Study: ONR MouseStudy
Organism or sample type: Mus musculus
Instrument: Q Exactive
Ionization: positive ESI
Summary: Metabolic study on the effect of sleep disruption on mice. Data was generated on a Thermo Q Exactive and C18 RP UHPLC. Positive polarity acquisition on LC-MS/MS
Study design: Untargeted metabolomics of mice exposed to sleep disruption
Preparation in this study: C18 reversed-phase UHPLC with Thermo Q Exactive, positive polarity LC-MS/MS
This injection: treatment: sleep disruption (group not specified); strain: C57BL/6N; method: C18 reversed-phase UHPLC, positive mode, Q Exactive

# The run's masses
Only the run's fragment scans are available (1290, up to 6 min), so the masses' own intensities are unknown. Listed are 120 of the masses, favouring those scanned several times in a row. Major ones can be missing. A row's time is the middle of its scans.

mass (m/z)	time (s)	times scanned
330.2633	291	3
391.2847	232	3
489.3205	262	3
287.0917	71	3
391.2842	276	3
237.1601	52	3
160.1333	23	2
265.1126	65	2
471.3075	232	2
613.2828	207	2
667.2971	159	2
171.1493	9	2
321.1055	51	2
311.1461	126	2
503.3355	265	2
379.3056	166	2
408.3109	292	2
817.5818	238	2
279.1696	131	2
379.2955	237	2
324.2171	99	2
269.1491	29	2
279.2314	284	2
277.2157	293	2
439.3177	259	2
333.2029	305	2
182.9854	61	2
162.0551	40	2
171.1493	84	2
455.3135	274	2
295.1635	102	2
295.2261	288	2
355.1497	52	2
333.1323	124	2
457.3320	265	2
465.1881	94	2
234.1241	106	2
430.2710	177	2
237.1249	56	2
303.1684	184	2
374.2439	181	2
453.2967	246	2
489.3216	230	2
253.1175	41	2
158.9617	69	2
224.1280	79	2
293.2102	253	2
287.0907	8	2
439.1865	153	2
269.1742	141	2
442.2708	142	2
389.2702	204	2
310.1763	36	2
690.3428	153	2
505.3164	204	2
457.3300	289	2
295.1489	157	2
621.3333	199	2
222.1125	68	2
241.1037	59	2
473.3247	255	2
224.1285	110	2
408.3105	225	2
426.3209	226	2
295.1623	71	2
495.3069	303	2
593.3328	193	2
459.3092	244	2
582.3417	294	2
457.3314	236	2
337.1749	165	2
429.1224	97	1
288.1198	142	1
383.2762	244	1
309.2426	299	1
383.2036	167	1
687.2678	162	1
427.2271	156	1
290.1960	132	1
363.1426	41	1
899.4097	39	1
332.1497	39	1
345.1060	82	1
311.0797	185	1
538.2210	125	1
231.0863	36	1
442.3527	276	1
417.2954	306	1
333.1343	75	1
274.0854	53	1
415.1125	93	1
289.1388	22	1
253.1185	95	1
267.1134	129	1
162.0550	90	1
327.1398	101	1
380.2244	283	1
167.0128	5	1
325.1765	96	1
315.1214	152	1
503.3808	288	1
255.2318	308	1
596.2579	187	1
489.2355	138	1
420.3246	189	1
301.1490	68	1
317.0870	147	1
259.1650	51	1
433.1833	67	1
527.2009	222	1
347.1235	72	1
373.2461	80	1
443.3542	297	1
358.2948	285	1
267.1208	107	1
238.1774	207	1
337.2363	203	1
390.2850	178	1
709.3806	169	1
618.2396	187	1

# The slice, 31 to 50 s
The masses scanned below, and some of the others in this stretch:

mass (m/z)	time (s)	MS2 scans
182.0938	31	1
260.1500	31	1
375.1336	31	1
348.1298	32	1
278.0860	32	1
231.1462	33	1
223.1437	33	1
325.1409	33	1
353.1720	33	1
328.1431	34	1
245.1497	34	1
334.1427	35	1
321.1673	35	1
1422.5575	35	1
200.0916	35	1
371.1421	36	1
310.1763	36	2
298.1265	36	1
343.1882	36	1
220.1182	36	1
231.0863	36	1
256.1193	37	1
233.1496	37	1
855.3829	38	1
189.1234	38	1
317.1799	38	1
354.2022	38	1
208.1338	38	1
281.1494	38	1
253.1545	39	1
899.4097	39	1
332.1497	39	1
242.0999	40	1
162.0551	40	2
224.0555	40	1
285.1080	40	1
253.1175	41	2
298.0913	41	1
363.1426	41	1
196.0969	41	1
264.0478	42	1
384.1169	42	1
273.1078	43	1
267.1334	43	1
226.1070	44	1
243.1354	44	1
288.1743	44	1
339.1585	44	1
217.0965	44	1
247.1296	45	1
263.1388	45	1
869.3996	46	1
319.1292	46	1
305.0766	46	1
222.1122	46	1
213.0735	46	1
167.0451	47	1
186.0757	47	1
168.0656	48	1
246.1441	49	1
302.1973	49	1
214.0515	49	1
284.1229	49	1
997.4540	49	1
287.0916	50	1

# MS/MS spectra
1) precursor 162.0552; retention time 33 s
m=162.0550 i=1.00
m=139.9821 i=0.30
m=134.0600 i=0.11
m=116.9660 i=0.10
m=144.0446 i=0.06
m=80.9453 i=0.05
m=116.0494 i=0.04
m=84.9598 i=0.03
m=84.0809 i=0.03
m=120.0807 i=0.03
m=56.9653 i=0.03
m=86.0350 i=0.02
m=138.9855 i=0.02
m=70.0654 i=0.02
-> Likely formula C9H7NO2 ([M+H]+, ion C9H8NO2+).

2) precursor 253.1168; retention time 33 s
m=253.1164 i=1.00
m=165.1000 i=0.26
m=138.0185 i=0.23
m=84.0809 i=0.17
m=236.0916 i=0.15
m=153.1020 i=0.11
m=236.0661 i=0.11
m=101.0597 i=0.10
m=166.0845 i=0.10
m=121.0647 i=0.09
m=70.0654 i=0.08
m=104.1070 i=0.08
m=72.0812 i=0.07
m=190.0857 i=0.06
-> Ranked ion formulas (unconfirmed): C12H17N2O4+ 0.82. If right, neutral C12H16N2O4, [M+H]+. Assuming C12H17N2O4+: assigned ions: 236.0916 C12H14NO4+, 190.0857 C11H12NO2+, 153.1020 C8H13N2O+, 138.0185 C6H4NO3+, 121.0647 C8H9O+, 101.0597 C5H9O2+, 84.0809 C5H10N+, 72.0812 C4H10N+, 70.0654 C4H8N+. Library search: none.

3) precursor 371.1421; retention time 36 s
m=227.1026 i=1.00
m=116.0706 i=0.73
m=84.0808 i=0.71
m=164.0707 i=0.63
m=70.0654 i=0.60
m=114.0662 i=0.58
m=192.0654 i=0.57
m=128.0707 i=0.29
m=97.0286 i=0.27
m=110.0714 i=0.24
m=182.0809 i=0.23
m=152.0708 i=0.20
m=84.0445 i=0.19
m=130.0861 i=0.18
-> Fragments with one fitting formula: 116.0706 C5H10NO2+, 84.0808 C5H10N+, 84.0445 C4H6NO+, 70.0654 C4H8N+. Commonly read as 84.0808 (lysine or pipecolate immonium), 84.0445 (glutamate or glutamine fragment), 70.0654 (proline immonium), though other structures fit. Formula: undetermined. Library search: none.

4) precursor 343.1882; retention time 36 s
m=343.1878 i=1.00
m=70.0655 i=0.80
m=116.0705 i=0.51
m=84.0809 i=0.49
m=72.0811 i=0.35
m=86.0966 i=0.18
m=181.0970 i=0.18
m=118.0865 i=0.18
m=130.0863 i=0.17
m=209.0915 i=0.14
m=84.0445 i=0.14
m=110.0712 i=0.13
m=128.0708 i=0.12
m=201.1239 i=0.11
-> Fragments with one fitting formula: 118.0865 C5H12NO2+, 116.0705 C5H10NO2+, 86.0966 C5H12N+, 84.0809 C5H10N+, 84.0445 C4H6NO+, 72.0811 C4H10N+, 70.0655 C4H8N+. Commonly read as 86.0966 (leucine or isoleucine immonium), 84.0809 (lysine or pipecolate immonium), 84.0445 (glutamate or glutamine fragment), though other structures fit. Formula: undetermined. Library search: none.

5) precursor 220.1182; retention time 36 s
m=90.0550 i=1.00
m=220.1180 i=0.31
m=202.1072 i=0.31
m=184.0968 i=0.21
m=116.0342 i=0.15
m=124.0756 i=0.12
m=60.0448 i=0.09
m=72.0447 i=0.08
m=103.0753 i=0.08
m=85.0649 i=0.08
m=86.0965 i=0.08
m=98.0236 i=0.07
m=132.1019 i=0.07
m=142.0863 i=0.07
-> Neutral formula C9H17NO5 ([M+H]+); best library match pantothenic acid, SMILES CC(C)(CO)C(O)C(=O)NCCC(=O)O.
Peaks:
  72.0447 C3H6NO+
  85.0649 C5H9O+
  86.0965 C5H12N+
  90.0550 C3H8NO2+
  98.0236 C4H4NO2+
  103.0753 C5H11O2+
  116.0342 C4H6NO3+
  124.0756 C7H10NO+
  142.0863 C7H12NO2+
  184.0968 C9H14NO3+
  202.1072 C9H16NO4+
  220.1180 C9H18NO5+ (precursor)

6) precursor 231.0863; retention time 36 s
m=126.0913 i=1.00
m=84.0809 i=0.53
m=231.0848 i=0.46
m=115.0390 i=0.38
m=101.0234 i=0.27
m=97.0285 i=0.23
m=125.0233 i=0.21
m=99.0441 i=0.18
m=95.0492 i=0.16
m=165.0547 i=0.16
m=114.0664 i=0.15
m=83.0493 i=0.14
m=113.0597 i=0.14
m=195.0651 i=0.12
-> Mass differences fit 2 H2O to 195.0651, C5H8O4 to 99.0441. Fragments with one fitting formula: 115.0390 C5H7O3+, 101.0234 C4H5O3+, 84.0809 C5H10N+. Commonly read as 84.0809 (lysine or pipecolate immonium), though other structures fit. Formula: undetermined. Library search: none.

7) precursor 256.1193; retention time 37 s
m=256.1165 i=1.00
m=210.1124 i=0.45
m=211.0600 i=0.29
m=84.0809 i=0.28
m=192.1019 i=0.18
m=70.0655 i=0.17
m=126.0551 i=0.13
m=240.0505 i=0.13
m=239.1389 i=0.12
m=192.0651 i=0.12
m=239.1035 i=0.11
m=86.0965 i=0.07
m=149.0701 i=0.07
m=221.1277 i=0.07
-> Ion formula probably C12H18NO5+. A better scan would help confirm this.
Peaks:
  70.0655 C4H8N+
  84.0809 C5H10N+
  86.0965 C5H12N+
  126.0551 C6H8NO2+
  192.0651 C10H10NO3+
  192.1019 C11H14NO2+
  210.1124 C11H16NO3+
  211.0600 C10H11O5+
  256.1165 C12H18NO5+ (precursor)

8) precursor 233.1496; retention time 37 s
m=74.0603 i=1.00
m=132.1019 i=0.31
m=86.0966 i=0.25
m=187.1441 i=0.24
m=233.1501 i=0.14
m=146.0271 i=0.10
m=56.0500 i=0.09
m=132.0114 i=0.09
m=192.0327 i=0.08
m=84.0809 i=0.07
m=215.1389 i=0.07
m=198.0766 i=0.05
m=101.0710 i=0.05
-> Likely formula C10H20N2O4 ([M+H]+, ion C10H21N2O4+). Class: Carboxylic acids and derivatives.
Peaks:
  56.0500 C3H6N+
  74.0603 C3H8NO+
  84.0809 C5H10N+
  86.0966 C5H12N+
  101.0710 C4H9N2O+
  132.1019 C6H14NO2+
  187.1441 C9H19N2O2+
  215.1389 C10H19N2O3+
  233.1501 C10H21N2O4+ (precursor)

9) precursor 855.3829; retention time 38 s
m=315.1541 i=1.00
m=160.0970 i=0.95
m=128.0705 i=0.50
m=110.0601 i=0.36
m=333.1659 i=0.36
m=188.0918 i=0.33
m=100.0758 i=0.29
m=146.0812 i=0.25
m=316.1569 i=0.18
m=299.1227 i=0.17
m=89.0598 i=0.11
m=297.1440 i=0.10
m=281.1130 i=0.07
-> Fragments with one fitting formula: 146.0812 C6H12NO3+, 89.0598 C4H9O2+. Formula: undetermined. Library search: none.

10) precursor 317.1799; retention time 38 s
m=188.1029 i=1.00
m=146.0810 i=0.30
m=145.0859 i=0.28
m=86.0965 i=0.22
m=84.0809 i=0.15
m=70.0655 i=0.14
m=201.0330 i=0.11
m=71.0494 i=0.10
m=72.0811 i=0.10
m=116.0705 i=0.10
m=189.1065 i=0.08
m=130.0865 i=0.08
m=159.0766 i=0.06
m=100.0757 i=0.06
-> Likely formula C13H24N4O5 ([M+H]+, ion C13H25N4O5+). A better scan would help confirm this.
Peaks:
  70.0655 C4H8N+
  71.0494 C4H7O+
  72.0811 C4H10N+
  84.0809 C5H10N+
  86.0965 C5H12N+
  100.0757 C5H10NO+
  116.0705 C5H10NO2+
  130.0865 C6H12NO2+
  145.0859 C7H13O3+
  146.0810 C6H12NO3+
  159.0766 C6H11N2O3+
  188.1029 C7H14N3O3+

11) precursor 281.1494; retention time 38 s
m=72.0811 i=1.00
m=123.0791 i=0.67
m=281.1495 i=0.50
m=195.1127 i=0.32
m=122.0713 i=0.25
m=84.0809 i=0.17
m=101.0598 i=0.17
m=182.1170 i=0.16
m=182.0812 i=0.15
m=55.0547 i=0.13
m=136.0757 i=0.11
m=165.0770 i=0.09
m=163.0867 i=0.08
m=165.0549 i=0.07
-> [M+H]+ of C14H20N2O4; a weak lead is Val-Tyr, CC(C)C(N)C(=O)NC(Cc1ccc(O)cc1)C(=O)O or something close to it.
Peaks:
  55.0547 C4H7+
  72.0811 C4H10N+
  84.0809 C5H10N+
  101.0598 C5H9O2+
  136.0757 C8H10NO+
  163.0867 C9H11N2O+
  165.0549 C9H9O3+
  182.0812 C9H12NO3+
  182.1170 C10H16NO2+
  195.1127 C10H15N2O2+
  281.1495 C14H21N2O4+ (precursor)

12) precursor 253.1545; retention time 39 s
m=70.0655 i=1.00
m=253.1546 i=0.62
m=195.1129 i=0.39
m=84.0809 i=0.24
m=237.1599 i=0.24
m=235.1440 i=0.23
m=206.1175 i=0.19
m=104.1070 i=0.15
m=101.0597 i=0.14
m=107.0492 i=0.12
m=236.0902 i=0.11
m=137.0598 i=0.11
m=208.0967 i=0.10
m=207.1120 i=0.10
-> [M+H]+ of C13H20N2O3; a weak lead is NCCCCNC(Cc1ccc(O)cc1)C(=O)O or something close to it.
Peaks:
  70.0655 C4H8N+
  84.0809 C5H10N+
  101.0597 C5H9O2+
  104.1070 C5H14NO+
  107.0492 C7H7O+
  137.0598 C8H9O2+
  195.1129 C10H15N2O2+
  206.1175 C12H16NO2+
  207.1120 C11H15N2O2+
  208.0967 C11H14NO3+
  235.1440 C13H19N2O2+
  253.1546 C13H21N2O3+ (precursor)
Candidates for C13H20N2O3 [M+H]+, with the chance of each:
  0.45 NCCCCNC(Cc1ccc(O)cc1)C(=O)O
  0.55 other

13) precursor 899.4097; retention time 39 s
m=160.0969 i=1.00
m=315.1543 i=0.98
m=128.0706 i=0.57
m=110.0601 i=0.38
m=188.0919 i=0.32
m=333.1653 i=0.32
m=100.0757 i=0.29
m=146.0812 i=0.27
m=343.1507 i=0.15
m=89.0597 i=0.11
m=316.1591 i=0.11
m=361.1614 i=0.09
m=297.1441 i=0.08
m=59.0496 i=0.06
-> Fragments with one fitting formula: 146.0812 C6H12NO3+, 89.0597 C4H9O2+, 59.0496 C3H7O+. Formula: undetermined. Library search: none.

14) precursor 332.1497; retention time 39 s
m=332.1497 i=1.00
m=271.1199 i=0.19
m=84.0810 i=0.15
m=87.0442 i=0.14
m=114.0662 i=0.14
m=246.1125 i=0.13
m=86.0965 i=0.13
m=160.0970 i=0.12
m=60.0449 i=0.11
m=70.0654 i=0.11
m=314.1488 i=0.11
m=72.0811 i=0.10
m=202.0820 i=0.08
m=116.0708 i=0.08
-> Ranked ion formulas (unconfirmed): C18H22NO5+ 0.61. If right, neutral C18H21NO5, [M+H]+. Assuming C18H22NO5+: assigned product ions: 246.1125 C14H16NO3+, 160.0970 C7H14NO3+, 116.0708 C5H10NO2+, 87.0442 C4H7O2+, 86.0965 C5H12N+, 84.0810 C5H10N+, 72.0811 C4H10N+, 70.0654 C4H8N+, 60.0449 C2H6NO+. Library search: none.

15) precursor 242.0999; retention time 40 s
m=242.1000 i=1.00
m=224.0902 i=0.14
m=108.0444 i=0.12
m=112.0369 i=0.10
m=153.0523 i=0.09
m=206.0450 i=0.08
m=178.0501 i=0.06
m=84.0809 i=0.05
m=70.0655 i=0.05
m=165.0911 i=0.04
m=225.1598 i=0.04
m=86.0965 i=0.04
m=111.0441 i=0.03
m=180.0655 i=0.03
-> Elutes with scan 5, and the two masses fit one molecule, C9H17NO5, as [M+H]+ there and [M+Na]+ here. So this ion is probably C9H17NNaO5+.
Peaks:
  70.0655 C4H8N+
  84.0809 C5H10N+
  86.0965 C5H12N+
  108.0444 C6H6NO+
  111.0441 C6H7O2+
  112.0369 C3H7NNaO2+
  153.0523 C6H10NaO3+
  224.0902 C9H15NNaO4+
  242.1000 C9H17NNaO5+ (precursor)
Candidates for C9H17NO5 [M+Na]+, with the chance of each:
  0.36 pantothenic acid, CC(C)(CO)C(O)C(=O)NCCC(=O)O
  0.64 other

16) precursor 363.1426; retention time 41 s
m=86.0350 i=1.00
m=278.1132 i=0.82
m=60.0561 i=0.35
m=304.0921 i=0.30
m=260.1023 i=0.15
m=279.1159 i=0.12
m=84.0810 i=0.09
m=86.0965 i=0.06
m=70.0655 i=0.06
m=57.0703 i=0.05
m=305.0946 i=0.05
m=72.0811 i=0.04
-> Fragments with one fitting formula: 86.0965 C5H12N+, 84.0810 C5H10N+, 70.0655 C4H8N+, 57.0703 C4H9+. Formula: undetermined. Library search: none.

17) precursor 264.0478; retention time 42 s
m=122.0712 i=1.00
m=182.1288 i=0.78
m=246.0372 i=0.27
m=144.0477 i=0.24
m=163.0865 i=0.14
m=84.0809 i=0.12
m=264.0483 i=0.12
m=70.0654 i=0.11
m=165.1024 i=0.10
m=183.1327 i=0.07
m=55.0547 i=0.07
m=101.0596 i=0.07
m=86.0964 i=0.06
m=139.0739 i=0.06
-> Ion formula probably C10H11NNaO6+.

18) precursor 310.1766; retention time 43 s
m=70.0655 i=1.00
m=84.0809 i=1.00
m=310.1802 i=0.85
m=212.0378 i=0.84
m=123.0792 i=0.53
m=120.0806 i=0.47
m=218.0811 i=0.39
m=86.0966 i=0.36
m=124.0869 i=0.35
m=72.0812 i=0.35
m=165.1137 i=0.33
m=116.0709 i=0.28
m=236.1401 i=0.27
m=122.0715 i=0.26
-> Fragments with one fitting formula: 120.0806 C8H10N+, 116.0709 C5H10NO2+, 86.0966 C5H12N+, 84.0809 C5H10N+, 72.0812 C4H10N+, 70.0655 C4H8N+. Commonly read as 120.0806 (phenylalanine immonium), 86.0966 (leucine or isoleucine immonium), 84.0809 (lysine or pipecolate immonium), though other structures fit. Formula: undetermined. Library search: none.

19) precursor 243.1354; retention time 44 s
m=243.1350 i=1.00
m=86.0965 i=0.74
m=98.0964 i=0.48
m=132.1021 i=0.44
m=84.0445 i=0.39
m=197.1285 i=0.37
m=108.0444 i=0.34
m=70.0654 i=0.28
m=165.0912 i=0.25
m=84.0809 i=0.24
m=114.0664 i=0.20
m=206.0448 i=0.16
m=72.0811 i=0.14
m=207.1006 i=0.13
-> Likely formula C11H18N2O4 ([M+H]+, ion C11H19N2O4+).
Peaks:
  70.0654 C4H8N+
  72.0811 C4H10N+
  84.0445 C4H6NO+
  84.0809 C5H10N+
  86.0965 C5H12N+
  98.0964 C6H12N+
  108.0444 C6H6NO+
  132.1021 C6H14NO2+
  165.0912 C10H13O2+
  197.1285 C10H17N2O2+
  243.1350 C11H19N2O4+ (precursor)

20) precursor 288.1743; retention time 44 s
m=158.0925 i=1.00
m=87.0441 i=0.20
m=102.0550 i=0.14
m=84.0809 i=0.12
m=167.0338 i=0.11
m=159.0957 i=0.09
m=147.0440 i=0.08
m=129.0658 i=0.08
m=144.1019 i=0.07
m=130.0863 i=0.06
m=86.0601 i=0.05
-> Fragments with one fitting formula: 129.0658 C5H9N2O2+, 102.0550 C4H8NO2+, 87.0441 C4H7O2+, 84.0809 C5H10N+. Ranked ion formulas (unconfirmed): C13H26N3O2S+ 0.20. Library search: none.

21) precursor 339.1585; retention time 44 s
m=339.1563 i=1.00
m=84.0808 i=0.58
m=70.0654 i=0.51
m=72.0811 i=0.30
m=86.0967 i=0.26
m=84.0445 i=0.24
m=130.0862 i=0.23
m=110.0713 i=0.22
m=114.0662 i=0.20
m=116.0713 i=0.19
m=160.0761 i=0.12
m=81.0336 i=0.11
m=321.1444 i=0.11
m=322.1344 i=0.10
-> Ion formula probably C16H24ClN4O2+.
Peaks:
  70.0654 C4H8N+
  72.0811 C4H10N+
  81.0336 C5H5O+
  84.0445 C4H6NO+
  84.0808 C5H10N+
  86.0967 C5H12N+
  110.0713 C5H8N3+
  114.0662 C4H8N3O+
  116.0713 C5H10NO2+
  130.0862 C6H12NO2+
  160.0761 C10H10NO+
  339.1563 C16H24ClN4O2+ (precursor)

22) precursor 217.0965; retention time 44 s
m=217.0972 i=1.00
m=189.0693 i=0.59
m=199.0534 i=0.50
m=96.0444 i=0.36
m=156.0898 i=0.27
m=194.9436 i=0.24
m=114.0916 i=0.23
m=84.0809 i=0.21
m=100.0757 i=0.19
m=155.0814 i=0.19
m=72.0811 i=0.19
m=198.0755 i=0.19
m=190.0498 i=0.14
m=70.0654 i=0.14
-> Fragments with one fitting formula: 84.0809 C5H10N+, 72.0811 C4H10N+, 70.0654 C4H8N+. Commonly read as 84.0809 (lysine or pipecolate immonium), 70.0654 (proline immonium), though other structures fit. Formula: undetermined. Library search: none.

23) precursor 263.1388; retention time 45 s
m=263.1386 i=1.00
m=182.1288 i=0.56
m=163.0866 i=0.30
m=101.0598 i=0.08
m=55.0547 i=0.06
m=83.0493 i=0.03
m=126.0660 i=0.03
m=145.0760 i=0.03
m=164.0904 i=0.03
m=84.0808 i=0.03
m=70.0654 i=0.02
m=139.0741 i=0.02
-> Ion formula probably C14H19N2O3+. The call may need more than this one scan.

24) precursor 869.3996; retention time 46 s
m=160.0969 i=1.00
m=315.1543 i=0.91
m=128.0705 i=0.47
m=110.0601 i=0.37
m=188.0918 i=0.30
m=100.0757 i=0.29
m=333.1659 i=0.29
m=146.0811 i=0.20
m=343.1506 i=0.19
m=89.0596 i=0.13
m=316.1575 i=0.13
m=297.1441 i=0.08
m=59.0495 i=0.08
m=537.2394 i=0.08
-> Fragments with one fitting formula: 146.0811 C6H12NO3+, 89.0596 C4H9O2+, 59.0495 C3H7O+. Formula: undetermined. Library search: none.

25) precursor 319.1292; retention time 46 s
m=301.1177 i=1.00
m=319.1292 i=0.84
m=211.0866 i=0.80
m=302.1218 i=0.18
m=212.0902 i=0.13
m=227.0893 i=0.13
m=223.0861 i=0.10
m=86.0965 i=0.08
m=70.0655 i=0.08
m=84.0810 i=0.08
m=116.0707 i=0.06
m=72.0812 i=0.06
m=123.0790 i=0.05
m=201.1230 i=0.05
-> Likely formula C16H18N2O5 ([M+H]+, ion C16H19N2O5+).
Peaks:
  70.0655 C4H8N+
  72.0812 C4H10N+
  84.0810 C5H10N+
  86.0965 C5H12N+
  116.0707 C5H10NO2+
  211.0866 C13H11N2O+
  223.0861 C14H11N2O+
  301.1177 C16H17N2O4+
  319.1292 C16H19N2O5+ (precursor)
Candidates for C16H18N2O5 [M+H]+, with the chance of each:
  0.11 1-(9H-pyrido[3,4-b]indol-1-yl)pentane-1,2,3,4,5-pentol, OCC(O)C(O)C(O)C(O)c1nccc2c1[nH]c1ccccc12 (in silico)
  0.06 OCc1cc2c([nH]c3ccccc32)c(C(O)C(O)C(O)CO)n1
  0.04 1-(1H-perimidin-2-yl)pentane-1,2,3,4,5-pentol, OCC(O)C(O)C(O)C(O)C1=Nc2cccc3cccc(c23)N1
  0.79 other

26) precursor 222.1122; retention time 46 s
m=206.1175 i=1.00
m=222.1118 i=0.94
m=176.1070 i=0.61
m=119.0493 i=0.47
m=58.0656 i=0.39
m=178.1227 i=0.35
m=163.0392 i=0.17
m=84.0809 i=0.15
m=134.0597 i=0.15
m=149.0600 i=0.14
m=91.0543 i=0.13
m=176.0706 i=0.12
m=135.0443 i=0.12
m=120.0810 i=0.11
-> Likely formula C12H15NO3 ([M+H]+, ion C12H16NO3+).
Peaks:
  58.0656 C3H8N+
  84.0809 C5H10N+
  91.0543 C7H7+
  119.0493 C8H7O+
  120.0810 C8H10N+
  134.0597 C8H8NO+
  135.0443 C8H7O2+
  149.0600 C9H9O2+
  163.0392 C9H7O3+
  176.0706 C10H10NO2+
  176.1070 C11H14NO+
  178.1227 C11H16NO+
  222.1118 C12H16NO3+ (precursor)

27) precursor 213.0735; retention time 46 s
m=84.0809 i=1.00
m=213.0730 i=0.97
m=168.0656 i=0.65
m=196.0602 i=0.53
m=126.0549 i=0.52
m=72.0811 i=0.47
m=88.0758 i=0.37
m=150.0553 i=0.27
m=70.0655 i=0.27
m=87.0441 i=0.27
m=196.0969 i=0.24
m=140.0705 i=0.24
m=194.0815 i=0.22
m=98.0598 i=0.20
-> Fragments with one fitting formula: 87.0441 C4H7O2+, 70.0655 C4H8N+. Commonly read as 70.0655 (proline immonium), though other structures fit. Formula: undetermined. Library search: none.

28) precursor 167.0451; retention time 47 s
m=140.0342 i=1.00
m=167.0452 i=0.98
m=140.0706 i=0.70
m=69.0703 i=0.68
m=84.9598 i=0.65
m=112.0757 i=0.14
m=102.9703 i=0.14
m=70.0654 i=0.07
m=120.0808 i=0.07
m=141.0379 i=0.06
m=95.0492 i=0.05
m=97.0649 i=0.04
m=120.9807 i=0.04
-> Likely formula C7H6N2O3 ([M+H]+, ion C7H7N2O3+). Much of the strong signal is not assigned to this ion.

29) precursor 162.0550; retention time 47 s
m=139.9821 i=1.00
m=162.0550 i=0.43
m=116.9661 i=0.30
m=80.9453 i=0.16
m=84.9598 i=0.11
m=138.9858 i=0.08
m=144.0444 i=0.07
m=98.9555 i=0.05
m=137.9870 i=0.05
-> Probably not a sample metabolite as such: magnesium adduct ion, MgC3H12N3OS+.

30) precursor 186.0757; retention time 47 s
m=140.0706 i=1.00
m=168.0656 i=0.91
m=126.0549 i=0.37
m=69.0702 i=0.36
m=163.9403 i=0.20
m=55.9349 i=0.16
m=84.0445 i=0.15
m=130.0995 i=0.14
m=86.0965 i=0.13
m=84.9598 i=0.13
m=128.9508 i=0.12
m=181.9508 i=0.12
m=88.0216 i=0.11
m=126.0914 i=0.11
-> Likely formula C8H11NO4 ([M+H]+, ion C8H12NO4+).
Peaks:
  69.0702 C5H9+
  84.0445 C4H6NO+
  86.0965 C5H12N+
  126.0549 C6H8NO2+
  140.0706 C7H10NO2+
  168.0656 C8H10NO3+

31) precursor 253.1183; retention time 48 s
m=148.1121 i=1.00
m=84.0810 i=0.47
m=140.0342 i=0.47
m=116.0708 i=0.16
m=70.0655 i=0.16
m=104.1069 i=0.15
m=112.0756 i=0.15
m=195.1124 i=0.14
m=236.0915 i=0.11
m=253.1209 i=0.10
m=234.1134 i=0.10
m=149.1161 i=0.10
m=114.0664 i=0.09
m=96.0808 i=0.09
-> Likely formula C12H16N2O4 ([M+H]+, ion C12H17N2O4+). A better scan would help confirm this.
Peaks:
  70.0655 C4H8N+
  84.0810 C5H10N+
  96.0808 C6H10N+
  112.0756 C6H10NO+
  116.0708 C5H10NO2+
  140.0342 C6H6NO3+
  148.1121 C10H14N+
  195.1124 C10H15N2O2+
  236.0915 C12H14NO4+
  253.1209 C12H17N2O4+ (precursor)

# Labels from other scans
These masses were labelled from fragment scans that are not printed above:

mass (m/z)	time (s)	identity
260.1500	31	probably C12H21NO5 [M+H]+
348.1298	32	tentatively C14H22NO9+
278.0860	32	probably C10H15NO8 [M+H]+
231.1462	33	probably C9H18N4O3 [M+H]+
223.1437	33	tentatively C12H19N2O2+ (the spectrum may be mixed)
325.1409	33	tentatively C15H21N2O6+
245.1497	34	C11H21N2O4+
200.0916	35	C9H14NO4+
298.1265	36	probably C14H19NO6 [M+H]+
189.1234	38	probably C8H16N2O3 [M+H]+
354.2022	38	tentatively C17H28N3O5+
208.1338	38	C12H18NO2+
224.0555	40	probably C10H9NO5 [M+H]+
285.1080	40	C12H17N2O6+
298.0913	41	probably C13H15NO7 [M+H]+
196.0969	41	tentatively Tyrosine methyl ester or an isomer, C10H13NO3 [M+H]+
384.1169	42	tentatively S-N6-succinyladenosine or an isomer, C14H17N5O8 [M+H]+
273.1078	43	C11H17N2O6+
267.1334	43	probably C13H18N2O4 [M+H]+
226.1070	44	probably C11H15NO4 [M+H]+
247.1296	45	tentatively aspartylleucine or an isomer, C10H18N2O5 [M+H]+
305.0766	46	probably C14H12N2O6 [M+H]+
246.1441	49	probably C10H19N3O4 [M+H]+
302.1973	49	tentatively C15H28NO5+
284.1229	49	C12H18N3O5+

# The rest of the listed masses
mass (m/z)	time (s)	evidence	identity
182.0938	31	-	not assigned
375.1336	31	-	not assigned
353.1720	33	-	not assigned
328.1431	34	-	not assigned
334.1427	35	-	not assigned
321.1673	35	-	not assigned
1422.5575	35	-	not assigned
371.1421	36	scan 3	not assigned
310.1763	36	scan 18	not assigned
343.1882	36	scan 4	not assigned
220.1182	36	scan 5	putatively pantothenic acid, C9H17NO5 [M+H]+
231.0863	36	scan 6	not assigned
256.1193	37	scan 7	tentatively C12H18NO5+
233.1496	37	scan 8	probably C10H20N2O4 [M+H]+
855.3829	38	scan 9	not assigned
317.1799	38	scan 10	probably C13H24N4O5 [M+H]+
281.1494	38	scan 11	tentatively Val-Tyr or an isomer, C14H20N2O4 [M+H]+
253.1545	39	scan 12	tentatively NCCCCNC(Cc1ccc(O)cc1)C(=O)O or an isomer, C13H20N2O3 [M+H]+
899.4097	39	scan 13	not assigned
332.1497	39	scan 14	not assigned
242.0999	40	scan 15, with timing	probably [M+Na]+ of the molecule that gives 220.1182 (putatively pantothenic acid)
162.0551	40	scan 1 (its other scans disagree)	probably C9H7NO2 [M+H]+
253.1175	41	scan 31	probably C12H16N2O4 [M+H]+
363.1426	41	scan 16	not assigned
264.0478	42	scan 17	tentatively C10H11NNaO6+
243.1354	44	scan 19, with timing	probably [M+NH4]+ of the molecule that gives 226.1070 (C11H15NO4)
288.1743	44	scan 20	not assigned
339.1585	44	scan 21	tentatively C16H24ClN4O2+
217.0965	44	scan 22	not assigned
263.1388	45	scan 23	tentatively C14H19N2O3+
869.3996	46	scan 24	not assigned
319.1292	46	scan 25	probably C16H18N2O5 [M+H]+
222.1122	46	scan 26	probably C12H15NO3 [M+H]+
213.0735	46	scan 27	not assigned
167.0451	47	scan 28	probably C7H6N2O3 [M+H]+ (the spectrum may be mixed)
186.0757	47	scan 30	probably C8H11NO4 [M+H]+
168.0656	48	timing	probably [M+H-H2O]+ of the molecule that gives 186.0757 (C8H11NO4)
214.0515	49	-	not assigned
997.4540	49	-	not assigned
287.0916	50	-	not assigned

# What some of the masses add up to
- At 36 s, 2 masses probably come from one molecule, putatively pantothenic acid (C9H17NO5): 220.1182 [M+H]+ and 242.0999 [M+Na]+.
- At 44 s, 2 masses probably come from one molecule, C11H15NO4: 226.1070 [M+H]+ and 243.1354 [M+NH4]+.
- At 47 s, 2 masses probably come from one molecule, C8H11NO4: 186.0757 [M+H]+ and 168.0656 [M+H-H2O]+.